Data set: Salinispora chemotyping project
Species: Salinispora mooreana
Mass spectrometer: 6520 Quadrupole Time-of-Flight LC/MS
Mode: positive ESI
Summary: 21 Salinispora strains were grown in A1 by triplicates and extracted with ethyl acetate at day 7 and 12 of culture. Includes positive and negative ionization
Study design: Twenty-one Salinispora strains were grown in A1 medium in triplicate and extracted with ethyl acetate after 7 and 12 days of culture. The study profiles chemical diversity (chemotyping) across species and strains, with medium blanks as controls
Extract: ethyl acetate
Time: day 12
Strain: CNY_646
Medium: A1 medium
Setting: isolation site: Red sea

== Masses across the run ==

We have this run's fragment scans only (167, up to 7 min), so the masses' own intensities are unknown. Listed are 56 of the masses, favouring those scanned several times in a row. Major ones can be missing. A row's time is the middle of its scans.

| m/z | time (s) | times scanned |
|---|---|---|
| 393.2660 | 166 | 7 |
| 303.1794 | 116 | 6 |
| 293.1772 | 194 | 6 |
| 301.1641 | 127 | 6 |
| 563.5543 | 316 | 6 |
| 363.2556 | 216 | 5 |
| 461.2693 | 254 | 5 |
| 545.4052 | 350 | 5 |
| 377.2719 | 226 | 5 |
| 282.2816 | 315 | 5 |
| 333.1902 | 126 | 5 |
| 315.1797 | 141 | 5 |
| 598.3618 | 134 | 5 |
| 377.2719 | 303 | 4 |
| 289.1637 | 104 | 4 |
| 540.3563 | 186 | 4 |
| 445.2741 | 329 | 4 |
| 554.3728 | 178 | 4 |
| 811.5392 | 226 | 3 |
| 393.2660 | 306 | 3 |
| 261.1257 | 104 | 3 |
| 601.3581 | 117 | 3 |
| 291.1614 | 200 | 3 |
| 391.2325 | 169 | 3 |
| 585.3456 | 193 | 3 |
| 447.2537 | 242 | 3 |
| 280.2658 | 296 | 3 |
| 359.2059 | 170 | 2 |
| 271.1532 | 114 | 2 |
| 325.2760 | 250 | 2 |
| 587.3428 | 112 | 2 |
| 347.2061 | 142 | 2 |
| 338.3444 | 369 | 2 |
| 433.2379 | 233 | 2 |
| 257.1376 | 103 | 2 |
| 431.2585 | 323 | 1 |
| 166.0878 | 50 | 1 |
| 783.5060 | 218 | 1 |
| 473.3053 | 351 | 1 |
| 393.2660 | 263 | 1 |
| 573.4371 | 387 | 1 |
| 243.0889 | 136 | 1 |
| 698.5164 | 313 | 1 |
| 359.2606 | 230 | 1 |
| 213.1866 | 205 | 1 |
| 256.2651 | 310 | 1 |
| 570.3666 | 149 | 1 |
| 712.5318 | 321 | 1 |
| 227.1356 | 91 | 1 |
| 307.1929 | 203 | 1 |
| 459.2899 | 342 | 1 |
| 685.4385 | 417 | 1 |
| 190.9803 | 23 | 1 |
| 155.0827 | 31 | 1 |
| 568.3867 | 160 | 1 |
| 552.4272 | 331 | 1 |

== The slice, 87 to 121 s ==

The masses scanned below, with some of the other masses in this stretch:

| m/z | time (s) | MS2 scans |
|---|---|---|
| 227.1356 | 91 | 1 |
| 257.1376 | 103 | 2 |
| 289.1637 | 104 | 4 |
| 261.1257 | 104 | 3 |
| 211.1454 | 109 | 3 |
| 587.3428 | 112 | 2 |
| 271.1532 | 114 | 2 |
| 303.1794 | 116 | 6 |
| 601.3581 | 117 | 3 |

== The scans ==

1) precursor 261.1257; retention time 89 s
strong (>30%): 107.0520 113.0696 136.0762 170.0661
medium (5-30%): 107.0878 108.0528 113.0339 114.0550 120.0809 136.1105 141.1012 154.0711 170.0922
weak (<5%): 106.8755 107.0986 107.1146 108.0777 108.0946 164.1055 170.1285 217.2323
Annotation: [M+H]+ of C14H16N2O3; a weak lead is cyclo(tyrosyl-prolyl), O=C1NC(Cc2ccc(O)cc2)C(=O)N2CCCC12 or something close to it.
Peak assignments:
  164.1055 C10H14NO+ loss of C4H3NO2
  141.1012 C7H13N2O+
  136.0762 C8H10NO+
  120.0809 C8H10N+
  114.0550 C5H8NO2+
  113.0696 C5H9N2O+
  113.0339 C4H5N2O2+
Possible structures for C14H16N2O3 [M+H]+ (probability):
  cyclo(tyrosyl-prolyl), O=C1NC(Cc2ccc(O)cc2)C(=O)N2CCCC12: 43%
  not listed: 57%

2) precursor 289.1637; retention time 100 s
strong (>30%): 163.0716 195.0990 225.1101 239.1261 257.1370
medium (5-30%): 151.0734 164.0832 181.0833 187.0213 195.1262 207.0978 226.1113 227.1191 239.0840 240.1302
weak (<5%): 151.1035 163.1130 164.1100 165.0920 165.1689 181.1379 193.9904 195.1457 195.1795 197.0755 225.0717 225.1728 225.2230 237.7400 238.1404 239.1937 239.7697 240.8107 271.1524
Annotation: Likely formula C10H20N6O4 ([M+H]+, ion C10H21N6O4+). Likely class: Organooxygen compounds.
Peak assignments:
  257.1370 C9H17N6O3+ loss of CH4O
  239.1261 C9H15N6O2+
  225.1101 C8H13N6O2+
  207.0978 C8H11N6O+
  195.0990 C7H11N6O+
  181.0833 C8H11N3O2+•
  163.0716 C5H11N2O4+
Possible structures for C10H20N6O4 [M+H]+ (probability):
  COCNc1nc(NCOC)nc(N(CO)COC)n1: 33%
  COCN(CO)c1nc(N)nc(N(COC)COC)n1: 23%
  not listed: 44%

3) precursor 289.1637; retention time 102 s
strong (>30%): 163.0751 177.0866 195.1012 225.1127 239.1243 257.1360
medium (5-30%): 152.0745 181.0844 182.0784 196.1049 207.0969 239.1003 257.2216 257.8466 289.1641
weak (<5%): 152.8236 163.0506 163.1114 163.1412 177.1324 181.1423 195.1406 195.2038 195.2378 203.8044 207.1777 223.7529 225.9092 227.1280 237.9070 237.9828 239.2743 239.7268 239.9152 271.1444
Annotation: Ion formula probably C10H21N6O4+.
Peak assignments:
  289.1641 precursor
  257.1360 C9H17N6O3+ loss of CH4O
  239.1243 C9H15N6O2+
  239.1003 C9H13N5O3+•
  195.1012 C9H13N3O2+•
  182.0784 C7H10N4O2+•
  181.0844 C8H11N3O2+•
  177.0866 C6H13N2O4+
Possible structures for C10H20N6O4 [M+H]+ (probability):
  COCN(CO)c1nc(N)nc(N(COC)COC)n1: 38%
  not listed: 62%

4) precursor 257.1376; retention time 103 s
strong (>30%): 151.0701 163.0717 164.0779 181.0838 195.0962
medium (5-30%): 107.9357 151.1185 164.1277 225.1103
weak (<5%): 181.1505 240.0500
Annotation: Losses from the precursor: CH4O to 225.1103. Small ions: 164.1277 C7H18NO3+.

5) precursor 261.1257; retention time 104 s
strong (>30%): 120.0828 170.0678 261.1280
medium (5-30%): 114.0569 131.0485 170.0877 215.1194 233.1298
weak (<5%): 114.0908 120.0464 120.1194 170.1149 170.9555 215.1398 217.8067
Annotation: Losses from the precursor: CO to 233.1298. Candidate ion formulas, none certain: C11H21N2O3S+, score 0.50.

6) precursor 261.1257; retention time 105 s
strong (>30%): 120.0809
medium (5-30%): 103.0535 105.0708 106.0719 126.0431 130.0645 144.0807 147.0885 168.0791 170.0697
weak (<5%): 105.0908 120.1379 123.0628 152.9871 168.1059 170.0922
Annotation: [M+H]+ of C14H16N2O3, probably cyclo(Phe-4-Hyp), O=C1C(Cc2ccccc2)N=C(O)C2CC(O)CN12. Likely class: Carboxylic acids and derivatives.
Peak assignments:
  144.0807 C10H10N+
  130.0645 C9H8N+
  126.0431 C5H6N2O2+•
  120.0809 C8H10N+ phenylalanine immonium
  105.0708 C8H9+
  103.0535 C8H7+
Possible structures for C14H16N2O3 [M+H]+ (probability):
  cyclo(Phe-4-Hyp), O=C1C(Cc2ccccc2)N=C(O)C2CC(O)CN12: 77%
  cyclo(-L-Phe-D-6-Hyp), O=C1C(Cc2ccccc2)N=C(O)C2(O)CCCN12: 5%
  not listed: 18%

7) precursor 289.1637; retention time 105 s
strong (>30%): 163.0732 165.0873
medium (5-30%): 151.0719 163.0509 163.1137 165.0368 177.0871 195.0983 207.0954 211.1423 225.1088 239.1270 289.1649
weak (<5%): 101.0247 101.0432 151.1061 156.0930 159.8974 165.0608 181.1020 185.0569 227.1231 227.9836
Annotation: Likely formula C10H20N6O4 ([M+H]+, ion C10H21N6O4+). This scan alone may not settle the call.
Peak assignments:
  225.1088 C8H13N6O2+
  195.0983 C7H11N6O+
  165.0873 C5H13N2O4+
  163.0732 C8H9N3O+•
  163.0509 C8H7N2O2+
Possible structures for C10H20N6O4 [M+H]+ (probability):
  COCNc1nc(NCOC)nc(N(CO)COC)n1: 24%
  COCN(CO)c1nc(N)nc(N(COC)COC)n1: 16%
  not listed: 60%

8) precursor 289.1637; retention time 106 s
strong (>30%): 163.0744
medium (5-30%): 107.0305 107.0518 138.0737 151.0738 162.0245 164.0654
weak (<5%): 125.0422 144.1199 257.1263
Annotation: Likely formula C10H20N6O4 ([M+H]+, ion C10H21N6O4+). Likely class: Organooxygen compounds. This scan alone may not settle the call.
Peak assignments:
  164.0654 C4H10N3O4+
  163.0744 C8H9N3O+•
  151.0738 C7H9N3O+•
Possible structures for C10H20N6O4 [M+H]+ (probability):
  COCNc1nc(NCOC)nc(N(CO)COC)n1: 24%
  COCN(CO)c1nc(N)nc(N(COC)COC)n1: 16%
  not listed: 60%

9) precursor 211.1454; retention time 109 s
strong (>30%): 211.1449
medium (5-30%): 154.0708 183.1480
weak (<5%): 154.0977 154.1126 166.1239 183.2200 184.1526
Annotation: Composition C11H19N2O2+; not identified further.

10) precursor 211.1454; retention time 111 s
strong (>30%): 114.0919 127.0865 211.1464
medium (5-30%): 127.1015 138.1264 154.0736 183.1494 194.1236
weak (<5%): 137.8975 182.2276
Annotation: Losses from the precursor: CO to 183.1494. Candidate ion formulas, none certain: C11H19N2O2+, score 0.59. If right, neutral C11H18N2O2, [M+H]+. Under C11H19N2O2+: fragments: 183.1494 C10H19N2O+, 138.1264 C9H16N+, 127.0865 C6H11N2O+, 114.0919 C6H12NO+.

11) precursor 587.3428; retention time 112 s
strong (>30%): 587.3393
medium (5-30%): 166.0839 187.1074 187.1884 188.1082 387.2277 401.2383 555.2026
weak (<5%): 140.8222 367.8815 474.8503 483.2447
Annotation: Ion formula probably C26H47N6O9+.

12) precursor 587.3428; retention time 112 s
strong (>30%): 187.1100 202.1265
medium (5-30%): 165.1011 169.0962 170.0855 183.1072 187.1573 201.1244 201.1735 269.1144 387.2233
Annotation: [M+H]+ of C26H46N6O9, probably desmethylenylnocardamine, O=C1CCC(=O)N(O)CCCCCNC(=O)CCC(=O)N(O)CCCCNC(=O)CCC(=O)N(O)CCCCCN1. Likely class: Macrolactams.
Peak assignments:
  387.2233 C17H31N4O6+
  201.1244 C9H17N2O3+
  183.1072 C4H15N4O4+
  169.0962 C8H13N2O2+
  165.1011 C9H13N2O+
Possible structures for C26H46N6O9 [M+H]+ (probability):
  desmethylenylnocardamine, O=C1CCC(=O)N(O)CCCCCNC(=O)CCC(=O)N(O)CCCCNC(=O)CCC(=O)N(O)CCCCCN1: 84%
  not listed: 16%

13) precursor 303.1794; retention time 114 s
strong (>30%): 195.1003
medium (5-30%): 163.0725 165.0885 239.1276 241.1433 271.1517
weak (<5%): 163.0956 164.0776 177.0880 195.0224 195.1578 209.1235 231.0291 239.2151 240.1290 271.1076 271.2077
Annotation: Ion formula probably C11H23N6O4+. Likely class: Triazines.
Peak assignments:
  271.1517 C10H19N6O3+ loss of CH4O
  195.1003 C9H13N3O2+•
  165.0885 C6H9N6+
  163.0725 C6H7N6+

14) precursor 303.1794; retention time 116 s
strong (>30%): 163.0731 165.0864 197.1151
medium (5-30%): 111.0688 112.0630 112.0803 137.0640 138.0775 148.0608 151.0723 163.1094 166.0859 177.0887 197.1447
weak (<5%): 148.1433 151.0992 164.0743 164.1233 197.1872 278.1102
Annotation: Ion formula probably C11H23N6O4+. This scan alone may not settle the call.
Peak assignments:
  197.1151 C7H13N6O+
  177.0887 C9H11N3O+•
  165.0864 C5H13N2O4+
  163.0731 C6H7N6+
  138.0775 C5H8N5+

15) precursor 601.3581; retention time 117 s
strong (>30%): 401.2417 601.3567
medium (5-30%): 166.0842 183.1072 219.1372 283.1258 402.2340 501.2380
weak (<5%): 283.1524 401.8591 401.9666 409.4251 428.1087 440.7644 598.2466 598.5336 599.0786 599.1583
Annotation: [M+H]+ of C27H48N6O9; probably deferrioxamine E, O=C1CCC(O)=NCCCCCN(O)C(=O)CCC(O)=NCCCCCN(O)C(=O)CCC(O)=NCCCCCN1O or a near isomer. Likely class: Macrolactams.
Peak assignments:
  601.3567 precursor
  402.2340 C17H32N5O6+
  401.2417 C18H33N4O6+
  219.1372 C14H19O2+
  183.1072 C4H15N4O4+
Possible structures for C27H48N6O9 [M+H]+ (probability):
  deferrioxamine E, O=C1CCC(O)=NCCCCCN(O)C(=O)CCC(O)=NCCCCCN(O)C(=O)CCC(O)=NCCCCCN1O: 43%
  O=C1CCC(=O)N(O)CCCCCNC(=O)CCC(=O)N(O)CCCCCNC(=O)CC(O)C(=O)NCCCCCN1 (in silico): 5%
  not listed: 52%

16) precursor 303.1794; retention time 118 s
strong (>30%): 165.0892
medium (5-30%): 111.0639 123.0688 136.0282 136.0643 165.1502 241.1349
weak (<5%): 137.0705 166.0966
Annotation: Ion formula probably C11H23N6O4+.

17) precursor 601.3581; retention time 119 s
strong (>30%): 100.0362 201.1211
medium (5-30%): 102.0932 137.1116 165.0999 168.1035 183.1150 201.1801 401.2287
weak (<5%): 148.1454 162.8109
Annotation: [M+H]+ of C27H48N6O9; a weak lead is deferrioxamine E, O=C1CCC(O)=NCCCCCN(O)C(=O)CCC(O)=NCCCCCN(O)C(=O)CCC(O)=NCCCCCN1O or something close to it. Likely class: Macrolactams. This scan alone may not settle the call.
Possible structures for C27H48N6O9 [M+H]+ (probability):
  deferrioxamine E, O=C1CCC(O)=NCCCCCN(O)C(=O)CCC(O)=NCCCCCN(O)C(=O)CCC(O)=NCCCCCN1O: 31%
  O=C1CCC(=O)N(O)CCCCCNC(=O)CCC(=O)N(O)CCCCCNC(=O)CC(O)C(=O)NCCCCCN1 (in silico): 4%
  not listed: 65%

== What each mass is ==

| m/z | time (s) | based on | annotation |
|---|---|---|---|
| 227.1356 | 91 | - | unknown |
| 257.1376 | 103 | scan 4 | unknown |
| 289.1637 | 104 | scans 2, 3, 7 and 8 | probably C10H20N6O4 [M+H]+ |
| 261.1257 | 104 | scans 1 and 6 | likely cyclo(Phe-4-Hyp), C14H16N2O3 [M+H]+ |
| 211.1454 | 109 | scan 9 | probably C11H19N2O2+ |
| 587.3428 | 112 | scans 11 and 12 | likely desmethylenylnocardamine, C26H46N6O9 [M+H]+ |
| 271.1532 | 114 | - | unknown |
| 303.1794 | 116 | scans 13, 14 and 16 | tentatively C11H23N6O4+ |
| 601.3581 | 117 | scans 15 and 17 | likely deferrioxamine E or an isomer, C27H48N6O9 [M+H]+ |